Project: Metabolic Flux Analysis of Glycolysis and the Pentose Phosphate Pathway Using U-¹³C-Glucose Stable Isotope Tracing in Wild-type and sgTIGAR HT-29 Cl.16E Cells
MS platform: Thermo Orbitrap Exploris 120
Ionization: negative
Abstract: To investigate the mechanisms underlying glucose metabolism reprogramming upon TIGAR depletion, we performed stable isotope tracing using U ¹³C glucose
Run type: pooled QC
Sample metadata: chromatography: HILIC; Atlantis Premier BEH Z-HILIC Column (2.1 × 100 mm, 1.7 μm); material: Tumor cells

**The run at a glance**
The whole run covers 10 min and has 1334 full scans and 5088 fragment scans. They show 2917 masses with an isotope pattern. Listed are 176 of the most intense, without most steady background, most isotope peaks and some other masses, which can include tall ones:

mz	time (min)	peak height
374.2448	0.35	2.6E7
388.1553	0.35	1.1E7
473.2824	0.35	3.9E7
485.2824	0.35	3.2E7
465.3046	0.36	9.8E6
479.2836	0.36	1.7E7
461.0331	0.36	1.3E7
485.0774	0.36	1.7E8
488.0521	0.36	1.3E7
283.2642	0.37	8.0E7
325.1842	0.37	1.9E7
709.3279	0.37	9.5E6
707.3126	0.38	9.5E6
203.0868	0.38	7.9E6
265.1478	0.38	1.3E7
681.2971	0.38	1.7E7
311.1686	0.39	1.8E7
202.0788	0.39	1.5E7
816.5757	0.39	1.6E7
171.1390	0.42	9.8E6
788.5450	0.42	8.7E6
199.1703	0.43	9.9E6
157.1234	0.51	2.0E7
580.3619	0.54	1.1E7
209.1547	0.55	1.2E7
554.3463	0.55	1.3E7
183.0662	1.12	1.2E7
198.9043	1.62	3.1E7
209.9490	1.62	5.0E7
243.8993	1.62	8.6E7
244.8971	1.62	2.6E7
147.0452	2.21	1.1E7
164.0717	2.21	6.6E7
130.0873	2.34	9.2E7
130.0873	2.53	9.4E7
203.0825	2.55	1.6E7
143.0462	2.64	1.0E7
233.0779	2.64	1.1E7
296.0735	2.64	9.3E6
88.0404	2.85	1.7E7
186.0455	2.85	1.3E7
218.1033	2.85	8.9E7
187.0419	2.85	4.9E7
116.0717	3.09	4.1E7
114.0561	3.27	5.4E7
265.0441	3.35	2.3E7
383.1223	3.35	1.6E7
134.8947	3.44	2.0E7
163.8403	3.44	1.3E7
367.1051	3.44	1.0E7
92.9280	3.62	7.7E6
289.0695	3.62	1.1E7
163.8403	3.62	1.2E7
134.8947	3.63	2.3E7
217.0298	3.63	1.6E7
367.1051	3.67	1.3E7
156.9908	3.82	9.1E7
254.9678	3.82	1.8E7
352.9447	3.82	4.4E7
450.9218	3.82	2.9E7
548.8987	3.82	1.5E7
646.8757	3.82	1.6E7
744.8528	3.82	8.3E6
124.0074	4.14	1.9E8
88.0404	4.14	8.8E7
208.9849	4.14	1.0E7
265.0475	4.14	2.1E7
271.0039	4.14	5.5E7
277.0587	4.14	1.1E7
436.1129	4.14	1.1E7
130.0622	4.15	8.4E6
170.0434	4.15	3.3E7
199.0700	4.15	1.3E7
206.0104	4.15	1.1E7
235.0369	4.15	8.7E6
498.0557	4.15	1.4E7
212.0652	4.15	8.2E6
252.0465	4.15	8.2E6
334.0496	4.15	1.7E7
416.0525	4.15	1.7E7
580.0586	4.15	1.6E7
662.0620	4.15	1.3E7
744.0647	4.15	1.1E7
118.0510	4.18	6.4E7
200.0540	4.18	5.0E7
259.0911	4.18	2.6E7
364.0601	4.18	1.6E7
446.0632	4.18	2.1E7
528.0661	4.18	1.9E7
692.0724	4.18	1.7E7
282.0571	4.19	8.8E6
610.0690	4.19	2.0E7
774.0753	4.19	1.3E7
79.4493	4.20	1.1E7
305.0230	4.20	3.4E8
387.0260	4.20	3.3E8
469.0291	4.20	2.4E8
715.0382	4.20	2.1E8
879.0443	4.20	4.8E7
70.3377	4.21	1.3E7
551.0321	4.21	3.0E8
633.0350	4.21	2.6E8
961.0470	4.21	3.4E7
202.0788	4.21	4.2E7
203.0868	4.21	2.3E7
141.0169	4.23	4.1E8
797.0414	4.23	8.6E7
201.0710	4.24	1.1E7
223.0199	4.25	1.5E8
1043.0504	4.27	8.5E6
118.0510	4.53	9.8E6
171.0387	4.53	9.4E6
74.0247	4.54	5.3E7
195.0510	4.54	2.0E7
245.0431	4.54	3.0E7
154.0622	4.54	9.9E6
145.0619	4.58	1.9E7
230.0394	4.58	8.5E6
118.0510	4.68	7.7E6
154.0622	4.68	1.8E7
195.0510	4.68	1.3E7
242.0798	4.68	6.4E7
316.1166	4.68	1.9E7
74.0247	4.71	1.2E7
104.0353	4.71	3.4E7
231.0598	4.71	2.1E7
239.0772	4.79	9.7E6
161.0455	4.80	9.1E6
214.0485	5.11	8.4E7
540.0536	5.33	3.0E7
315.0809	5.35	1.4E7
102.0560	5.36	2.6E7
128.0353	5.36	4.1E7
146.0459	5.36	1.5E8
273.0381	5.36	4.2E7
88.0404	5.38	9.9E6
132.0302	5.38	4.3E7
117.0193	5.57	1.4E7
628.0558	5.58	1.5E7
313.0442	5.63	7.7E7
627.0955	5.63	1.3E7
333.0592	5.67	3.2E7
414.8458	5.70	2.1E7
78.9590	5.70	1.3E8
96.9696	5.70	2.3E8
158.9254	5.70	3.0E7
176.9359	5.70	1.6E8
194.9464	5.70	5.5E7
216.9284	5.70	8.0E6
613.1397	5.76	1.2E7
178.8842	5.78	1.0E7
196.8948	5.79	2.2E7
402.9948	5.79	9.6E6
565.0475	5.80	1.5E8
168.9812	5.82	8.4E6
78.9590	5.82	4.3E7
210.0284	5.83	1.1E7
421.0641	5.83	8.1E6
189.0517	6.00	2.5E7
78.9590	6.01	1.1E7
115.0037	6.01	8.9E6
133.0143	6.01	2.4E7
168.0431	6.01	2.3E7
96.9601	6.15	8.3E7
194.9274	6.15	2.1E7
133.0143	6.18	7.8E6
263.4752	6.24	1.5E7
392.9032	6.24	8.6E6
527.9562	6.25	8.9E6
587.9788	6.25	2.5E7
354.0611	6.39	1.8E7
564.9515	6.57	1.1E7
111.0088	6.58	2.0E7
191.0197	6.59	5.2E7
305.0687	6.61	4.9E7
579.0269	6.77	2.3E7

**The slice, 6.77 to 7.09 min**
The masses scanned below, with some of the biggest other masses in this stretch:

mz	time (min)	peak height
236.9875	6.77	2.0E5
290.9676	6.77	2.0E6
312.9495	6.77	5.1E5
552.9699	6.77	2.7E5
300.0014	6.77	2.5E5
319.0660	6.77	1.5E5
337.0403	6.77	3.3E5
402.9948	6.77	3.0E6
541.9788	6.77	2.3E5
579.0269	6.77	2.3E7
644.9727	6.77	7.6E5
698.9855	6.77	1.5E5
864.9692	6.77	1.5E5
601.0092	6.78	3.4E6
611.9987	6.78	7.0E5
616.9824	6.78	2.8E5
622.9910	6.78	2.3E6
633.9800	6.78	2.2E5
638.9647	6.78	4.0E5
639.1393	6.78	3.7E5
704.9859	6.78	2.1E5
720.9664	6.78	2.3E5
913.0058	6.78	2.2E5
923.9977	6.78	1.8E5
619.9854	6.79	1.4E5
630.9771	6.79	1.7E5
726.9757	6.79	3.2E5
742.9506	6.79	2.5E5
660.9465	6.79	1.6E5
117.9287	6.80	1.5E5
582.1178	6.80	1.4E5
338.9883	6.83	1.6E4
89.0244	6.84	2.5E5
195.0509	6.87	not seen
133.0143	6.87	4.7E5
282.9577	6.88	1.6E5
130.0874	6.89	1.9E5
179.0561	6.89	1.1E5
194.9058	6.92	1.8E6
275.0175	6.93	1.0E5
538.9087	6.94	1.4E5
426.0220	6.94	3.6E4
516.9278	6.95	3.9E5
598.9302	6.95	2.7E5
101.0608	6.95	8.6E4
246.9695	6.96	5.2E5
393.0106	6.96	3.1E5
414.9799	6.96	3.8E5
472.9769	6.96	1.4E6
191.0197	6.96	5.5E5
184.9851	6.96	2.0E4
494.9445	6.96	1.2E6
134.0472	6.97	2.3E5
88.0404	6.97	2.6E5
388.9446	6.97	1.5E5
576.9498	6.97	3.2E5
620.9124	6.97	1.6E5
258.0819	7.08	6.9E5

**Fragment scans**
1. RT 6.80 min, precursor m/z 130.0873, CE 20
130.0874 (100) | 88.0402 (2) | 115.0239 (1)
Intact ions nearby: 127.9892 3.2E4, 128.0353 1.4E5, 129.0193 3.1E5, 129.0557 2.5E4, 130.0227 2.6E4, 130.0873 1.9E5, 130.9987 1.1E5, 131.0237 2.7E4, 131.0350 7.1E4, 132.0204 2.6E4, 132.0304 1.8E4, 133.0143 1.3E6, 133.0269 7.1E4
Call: Ion formula C6H12NO2-; adduct and structure open. A better scan would help confirm this.
Peak formulas, by exact mass:
88.0402 C3H6NO2- loss of C3H6
130.0874 precursor

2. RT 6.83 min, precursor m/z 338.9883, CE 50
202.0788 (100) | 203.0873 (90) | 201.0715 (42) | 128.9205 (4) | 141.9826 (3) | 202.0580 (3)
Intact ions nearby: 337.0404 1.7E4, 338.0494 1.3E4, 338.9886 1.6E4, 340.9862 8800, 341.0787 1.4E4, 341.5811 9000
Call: Ion formula probably C6H13O12P2-. Much of the strong signal is not assigned to this ion.

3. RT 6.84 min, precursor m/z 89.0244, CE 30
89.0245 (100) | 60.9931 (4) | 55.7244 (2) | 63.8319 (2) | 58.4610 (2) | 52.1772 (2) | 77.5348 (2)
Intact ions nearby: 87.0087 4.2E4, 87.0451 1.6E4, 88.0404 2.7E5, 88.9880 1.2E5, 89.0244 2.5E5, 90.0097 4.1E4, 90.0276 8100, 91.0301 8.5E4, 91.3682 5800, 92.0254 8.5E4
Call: Ion formula C3H5O3-; adduct and structure open. A better scan would help confirm this.

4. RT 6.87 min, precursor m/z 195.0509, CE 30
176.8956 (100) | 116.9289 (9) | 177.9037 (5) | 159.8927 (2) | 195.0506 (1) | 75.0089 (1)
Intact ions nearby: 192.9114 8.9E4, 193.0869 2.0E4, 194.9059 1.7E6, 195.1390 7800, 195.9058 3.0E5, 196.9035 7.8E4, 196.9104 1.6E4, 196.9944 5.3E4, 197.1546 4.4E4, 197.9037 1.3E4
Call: Ion formula probably C6H11O7-.

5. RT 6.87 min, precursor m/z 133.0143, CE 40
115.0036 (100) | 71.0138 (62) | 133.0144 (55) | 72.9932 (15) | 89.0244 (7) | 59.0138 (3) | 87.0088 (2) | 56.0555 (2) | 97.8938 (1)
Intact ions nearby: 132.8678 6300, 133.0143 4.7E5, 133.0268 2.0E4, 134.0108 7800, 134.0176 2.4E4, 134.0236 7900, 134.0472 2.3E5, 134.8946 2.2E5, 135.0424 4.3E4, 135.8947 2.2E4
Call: C4H6O5, seen as [M-H]-. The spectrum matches Malic acid, C(C(=O)O)C(O)C(=O)O (MSI level 2). Class: Hydroxy acids and derivatives.
Peak formulas, by exact mass:
71.0138 C3H3O2- loss of CH2O3
72.9932 C2HO3- loss of C2H4O2
87.0088 C3H3O3- loss of CH2O2
89.0244 C3H5O3- loss of CO2
115.0036 C4H3O4- loss of H2O
133.0144 precursor

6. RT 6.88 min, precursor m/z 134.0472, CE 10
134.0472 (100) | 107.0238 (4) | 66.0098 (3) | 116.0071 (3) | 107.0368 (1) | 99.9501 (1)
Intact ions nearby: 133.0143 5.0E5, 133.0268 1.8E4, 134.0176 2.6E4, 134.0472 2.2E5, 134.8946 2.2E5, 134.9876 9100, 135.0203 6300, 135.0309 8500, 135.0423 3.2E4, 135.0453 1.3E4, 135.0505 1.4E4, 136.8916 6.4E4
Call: Ion formula C5H4N5-; adduct and structure open.
Peak formulas, by exact mass:
107.0368 C4H3N4- loss of HCN
134.0472 precursor

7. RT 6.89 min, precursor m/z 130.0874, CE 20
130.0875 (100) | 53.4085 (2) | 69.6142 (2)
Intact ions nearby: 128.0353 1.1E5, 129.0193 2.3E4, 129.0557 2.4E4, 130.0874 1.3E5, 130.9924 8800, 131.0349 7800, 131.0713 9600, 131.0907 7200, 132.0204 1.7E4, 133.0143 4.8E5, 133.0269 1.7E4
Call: Ion formula C6H12NO2-; adduct and structure open. A better scan would help confirm this.

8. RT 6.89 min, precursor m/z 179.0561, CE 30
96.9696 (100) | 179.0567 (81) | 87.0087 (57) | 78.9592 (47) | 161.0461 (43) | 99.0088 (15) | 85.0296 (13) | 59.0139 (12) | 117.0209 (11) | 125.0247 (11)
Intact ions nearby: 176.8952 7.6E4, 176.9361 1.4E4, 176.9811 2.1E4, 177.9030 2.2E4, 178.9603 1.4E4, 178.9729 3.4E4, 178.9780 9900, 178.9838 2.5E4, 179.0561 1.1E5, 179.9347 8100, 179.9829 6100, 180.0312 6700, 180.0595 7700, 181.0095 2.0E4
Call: Ion formula C6H11O6-; adduct and structure open.

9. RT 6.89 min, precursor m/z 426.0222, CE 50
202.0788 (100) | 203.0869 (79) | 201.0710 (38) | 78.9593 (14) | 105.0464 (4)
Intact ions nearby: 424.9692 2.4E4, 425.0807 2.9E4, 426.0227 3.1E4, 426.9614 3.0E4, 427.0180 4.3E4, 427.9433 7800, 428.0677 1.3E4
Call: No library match. Ranked ion formulas (unconfirmed): C17H18BrClN3O3- 0.20.

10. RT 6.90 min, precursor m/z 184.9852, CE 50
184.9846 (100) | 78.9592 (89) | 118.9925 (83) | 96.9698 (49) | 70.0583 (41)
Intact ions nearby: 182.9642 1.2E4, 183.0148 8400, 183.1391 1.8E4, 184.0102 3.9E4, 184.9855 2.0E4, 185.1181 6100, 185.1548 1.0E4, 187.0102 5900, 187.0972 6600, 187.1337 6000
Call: Ion formula probably C3H6O7P-.
Peak formulas, by exact mass:
78.9592 O3P-
96.9698 H2O4P- loss of C3H4O3
184.9846 precursor

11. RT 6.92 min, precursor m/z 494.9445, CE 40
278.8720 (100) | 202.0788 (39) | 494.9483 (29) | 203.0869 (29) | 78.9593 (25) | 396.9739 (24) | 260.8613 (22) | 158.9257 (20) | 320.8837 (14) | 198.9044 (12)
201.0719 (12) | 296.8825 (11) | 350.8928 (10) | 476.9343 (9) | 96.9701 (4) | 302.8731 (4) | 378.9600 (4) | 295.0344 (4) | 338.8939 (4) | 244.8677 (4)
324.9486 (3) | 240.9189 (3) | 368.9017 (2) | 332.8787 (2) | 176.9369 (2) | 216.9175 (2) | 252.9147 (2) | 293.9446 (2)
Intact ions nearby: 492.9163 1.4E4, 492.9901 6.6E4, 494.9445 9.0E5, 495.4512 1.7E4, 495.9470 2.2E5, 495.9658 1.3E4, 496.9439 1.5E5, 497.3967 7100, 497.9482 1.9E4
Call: Reads as inorganic or metal-containing ion.

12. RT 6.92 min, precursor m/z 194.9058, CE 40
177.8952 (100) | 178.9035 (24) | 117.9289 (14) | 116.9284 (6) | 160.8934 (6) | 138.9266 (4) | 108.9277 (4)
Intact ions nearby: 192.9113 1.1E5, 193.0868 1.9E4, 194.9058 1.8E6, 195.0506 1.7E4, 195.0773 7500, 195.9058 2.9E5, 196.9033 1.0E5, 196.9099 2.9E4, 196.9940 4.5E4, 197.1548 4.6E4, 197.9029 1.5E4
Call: Reads as inorganic or metal-containing ion.

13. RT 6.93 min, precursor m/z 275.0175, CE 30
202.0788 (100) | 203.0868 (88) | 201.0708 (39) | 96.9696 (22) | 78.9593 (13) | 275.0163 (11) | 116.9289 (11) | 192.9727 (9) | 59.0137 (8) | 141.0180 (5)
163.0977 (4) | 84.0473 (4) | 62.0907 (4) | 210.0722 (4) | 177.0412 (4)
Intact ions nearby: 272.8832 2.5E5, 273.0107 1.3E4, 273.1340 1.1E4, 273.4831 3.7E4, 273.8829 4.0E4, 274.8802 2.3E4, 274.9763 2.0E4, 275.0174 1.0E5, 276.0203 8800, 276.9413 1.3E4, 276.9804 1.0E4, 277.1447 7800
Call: Ion formula C6H12O10P-; adduct and structure open. Much of the strong signal is not assigned to this ion.

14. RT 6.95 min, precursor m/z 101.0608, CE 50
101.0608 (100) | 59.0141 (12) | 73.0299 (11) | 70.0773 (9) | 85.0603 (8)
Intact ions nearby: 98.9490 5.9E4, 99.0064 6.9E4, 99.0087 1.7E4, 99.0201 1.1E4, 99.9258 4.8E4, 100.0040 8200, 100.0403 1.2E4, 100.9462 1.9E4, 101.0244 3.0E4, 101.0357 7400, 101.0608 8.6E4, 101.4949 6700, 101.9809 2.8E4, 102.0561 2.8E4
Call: C5H9O2-; most likely C5H10O2 as [M-H]-. No structure assigned.
Structure candidates for C5H10O2 [M-H]-, most likely first:
2-methylcyclobutane-1,1-diol, CC1CCC1(O)O, p=0.28
Ethyl propionate, CCOC(=O)CC, p=0.04
something else, p=0.68
Peak formulas, by exact mass:
59.0141 C2H3O2- loss of C3H6
73.0299 C3H5O2- loss of C2H4
101.0608 precursor

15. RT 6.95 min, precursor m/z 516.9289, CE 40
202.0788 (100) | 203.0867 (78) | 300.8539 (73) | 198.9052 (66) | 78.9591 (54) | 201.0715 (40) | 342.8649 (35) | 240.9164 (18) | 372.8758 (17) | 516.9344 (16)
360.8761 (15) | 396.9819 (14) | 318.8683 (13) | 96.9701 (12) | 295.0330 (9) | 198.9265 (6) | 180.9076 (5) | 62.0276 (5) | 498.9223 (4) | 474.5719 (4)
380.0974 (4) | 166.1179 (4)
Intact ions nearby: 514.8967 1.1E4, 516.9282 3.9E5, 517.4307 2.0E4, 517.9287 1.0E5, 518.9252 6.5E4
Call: Reads as inorganic or metal-containing ion.

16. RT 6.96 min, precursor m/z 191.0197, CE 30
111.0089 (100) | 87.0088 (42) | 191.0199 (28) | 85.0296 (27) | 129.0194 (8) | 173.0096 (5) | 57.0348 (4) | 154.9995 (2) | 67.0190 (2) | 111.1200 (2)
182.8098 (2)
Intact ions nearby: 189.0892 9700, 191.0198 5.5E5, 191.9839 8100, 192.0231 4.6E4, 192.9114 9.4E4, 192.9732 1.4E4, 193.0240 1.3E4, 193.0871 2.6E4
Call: C6H8O7, seen as [M-H]-. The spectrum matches Citric acid, O=C(O)CC(O)(CC(=O)O)C(=O)O (MSI level 2). Class: Organic acids and derivatives > Carboxylic acids and derivatives.
Peak formulas, by exact mass:
57.0348 C3H5O-
85.0296 C4H5O2-
87.0088 C3H3O3-
111.0089 C5H3O3- loss of CH4O4
129.0194 C5H5O4- loss of CH2O3
173.0096 C6H5O6- loss of H2O
191.0199 precursor

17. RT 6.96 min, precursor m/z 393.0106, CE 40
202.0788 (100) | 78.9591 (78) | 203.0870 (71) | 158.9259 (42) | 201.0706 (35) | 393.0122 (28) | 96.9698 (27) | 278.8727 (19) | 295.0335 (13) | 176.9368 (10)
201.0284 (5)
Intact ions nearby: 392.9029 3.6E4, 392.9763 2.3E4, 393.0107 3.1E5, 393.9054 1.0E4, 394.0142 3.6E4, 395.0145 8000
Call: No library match. Ranked ion formulas (unconfirmed): C19H12Cl2FO4- 0.10. Neutral losses: H3PO4 to 295.0335.

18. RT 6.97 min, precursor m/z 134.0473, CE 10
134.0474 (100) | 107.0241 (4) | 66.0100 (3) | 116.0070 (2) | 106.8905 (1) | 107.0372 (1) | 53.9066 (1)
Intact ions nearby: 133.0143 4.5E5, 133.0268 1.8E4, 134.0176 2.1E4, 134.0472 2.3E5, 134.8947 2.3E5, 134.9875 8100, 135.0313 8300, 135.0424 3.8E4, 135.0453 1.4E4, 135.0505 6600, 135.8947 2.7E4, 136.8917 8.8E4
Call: Ion formula C5H4N5-; adduct and structure open.
Peak formulas, by exact mass:
107.0372 C4H3N4- loss of HCN
134.0474 precursor

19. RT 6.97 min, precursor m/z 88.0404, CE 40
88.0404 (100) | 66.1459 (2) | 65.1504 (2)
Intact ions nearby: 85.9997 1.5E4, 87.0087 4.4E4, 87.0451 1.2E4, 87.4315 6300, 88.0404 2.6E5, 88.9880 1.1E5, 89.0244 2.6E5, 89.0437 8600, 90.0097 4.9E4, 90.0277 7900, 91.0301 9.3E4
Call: Ion formula C3H6NO2-; adduct and structure open. A better scan would help confirm this.

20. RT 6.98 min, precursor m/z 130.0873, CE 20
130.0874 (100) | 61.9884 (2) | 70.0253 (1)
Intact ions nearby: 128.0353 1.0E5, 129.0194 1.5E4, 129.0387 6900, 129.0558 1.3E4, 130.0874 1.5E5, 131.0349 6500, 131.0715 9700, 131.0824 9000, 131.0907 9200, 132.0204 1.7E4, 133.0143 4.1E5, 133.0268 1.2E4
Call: Ion formula C6H12NO2-; adduct and structure open. A better scan would help confirm this.

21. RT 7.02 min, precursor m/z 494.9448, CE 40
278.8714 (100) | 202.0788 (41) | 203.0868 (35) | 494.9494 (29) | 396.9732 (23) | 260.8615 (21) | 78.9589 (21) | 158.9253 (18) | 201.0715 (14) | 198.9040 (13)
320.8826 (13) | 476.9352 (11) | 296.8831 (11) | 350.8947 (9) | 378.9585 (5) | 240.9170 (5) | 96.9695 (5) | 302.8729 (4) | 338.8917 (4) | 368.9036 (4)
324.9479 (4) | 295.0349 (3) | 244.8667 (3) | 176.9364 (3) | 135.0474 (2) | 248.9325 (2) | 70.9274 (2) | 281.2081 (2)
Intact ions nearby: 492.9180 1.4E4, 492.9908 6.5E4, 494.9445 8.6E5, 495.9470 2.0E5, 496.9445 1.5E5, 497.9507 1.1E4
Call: Reads as inorganic or metal-containing ion.

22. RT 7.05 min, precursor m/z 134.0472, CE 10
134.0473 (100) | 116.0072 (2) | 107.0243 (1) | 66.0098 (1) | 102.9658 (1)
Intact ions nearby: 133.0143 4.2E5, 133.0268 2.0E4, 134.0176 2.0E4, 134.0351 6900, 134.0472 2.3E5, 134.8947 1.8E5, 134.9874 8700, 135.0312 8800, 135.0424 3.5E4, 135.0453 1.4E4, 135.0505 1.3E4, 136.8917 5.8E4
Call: Ion formula C5H4N5-; adduct and structure open.

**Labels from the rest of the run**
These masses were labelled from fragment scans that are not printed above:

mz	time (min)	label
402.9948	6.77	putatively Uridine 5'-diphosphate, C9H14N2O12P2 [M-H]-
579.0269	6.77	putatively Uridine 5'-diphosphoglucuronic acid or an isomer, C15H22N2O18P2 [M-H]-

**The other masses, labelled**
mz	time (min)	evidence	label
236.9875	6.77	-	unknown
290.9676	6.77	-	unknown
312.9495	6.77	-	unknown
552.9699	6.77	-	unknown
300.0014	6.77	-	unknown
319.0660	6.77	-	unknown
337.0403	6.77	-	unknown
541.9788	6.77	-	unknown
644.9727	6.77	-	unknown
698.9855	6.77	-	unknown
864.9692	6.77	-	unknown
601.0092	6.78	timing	probably [M+Na-2H]- of the molecule that gives 579.0269 (putatively Uridine 5'-diphosphoglucuronic acid or an isomer)
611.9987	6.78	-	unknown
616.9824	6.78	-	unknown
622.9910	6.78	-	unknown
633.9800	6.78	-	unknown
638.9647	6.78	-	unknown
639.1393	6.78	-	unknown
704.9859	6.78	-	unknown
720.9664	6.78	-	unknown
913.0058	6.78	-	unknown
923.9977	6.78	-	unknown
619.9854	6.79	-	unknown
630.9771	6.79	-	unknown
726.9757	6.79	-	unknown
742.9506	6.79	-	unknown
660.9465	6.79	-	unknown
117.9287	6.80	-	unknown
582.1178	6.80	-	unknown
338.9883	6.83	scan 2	tentatively C6H13O12P2- (the spectrum may be mixed)
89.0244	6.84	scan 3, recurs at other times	probably C3H5O3- (perhaps background, or a peak's tail)
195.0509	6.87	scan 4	tentatively C6H11O7- (not in the survey scan, so doubtful)
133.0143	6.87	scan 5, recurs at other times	putatively Malic acid, C4H6O5 [M-H]- (perhaps background, or a peak's tail)
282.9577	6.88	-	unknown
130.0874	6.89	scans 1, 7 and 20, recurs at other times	probably C6H12NO2- (perhaps background, or a peak's tail)
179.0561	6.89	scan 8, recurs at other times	probably C6H11O6- (perhaps background, or a peak's tail)
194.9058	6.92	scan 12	probably an inorganic or metal-containing ion
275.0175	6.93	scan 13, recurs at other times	probably C6H12O10P- (the spectrum may be mixed) (perhaps background, or a peak's tail)
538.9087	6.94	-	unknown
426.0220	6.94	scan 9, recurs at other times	unknown (perhaps background, or a peak's tail)
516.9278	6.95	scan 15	probably an inorganic or metal-containing ion
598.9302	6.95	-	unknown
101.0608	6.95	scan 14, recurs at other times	probably C5H10O2 [M-H]- (perhaps background, or a peak's tail)
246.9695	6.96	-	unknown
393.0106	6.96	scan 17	unknown
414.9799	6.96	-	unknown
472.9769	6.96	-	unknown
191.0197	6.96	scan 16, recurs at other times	putatively Citric acid, C6H8O7 [M-H]- (perhaps background, or a peak's tail)
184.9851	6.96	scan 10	tentatively C3H6O7P-
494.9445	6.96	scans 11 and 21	probably an inorganic or metal-containing ion
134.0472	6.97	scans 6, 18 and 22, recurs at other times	C5H4N5- (perhaps background, or a peak's tail)
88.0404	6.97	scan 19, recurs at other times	probably C3H6NO2- (perhaps background, or a peak's tail)
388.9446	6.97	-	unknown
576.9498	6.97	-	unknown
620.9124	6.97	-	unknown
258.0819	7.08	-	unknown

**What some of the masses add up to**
- At 6.77 min, 2 masses probably come from one molecule, putatively Uridine 5'-diphosphoglucuronic acid or an isomer (C15H22N2O18P2): 579.0269 [M-H]- and 601.0092 [M+Na-2H]-.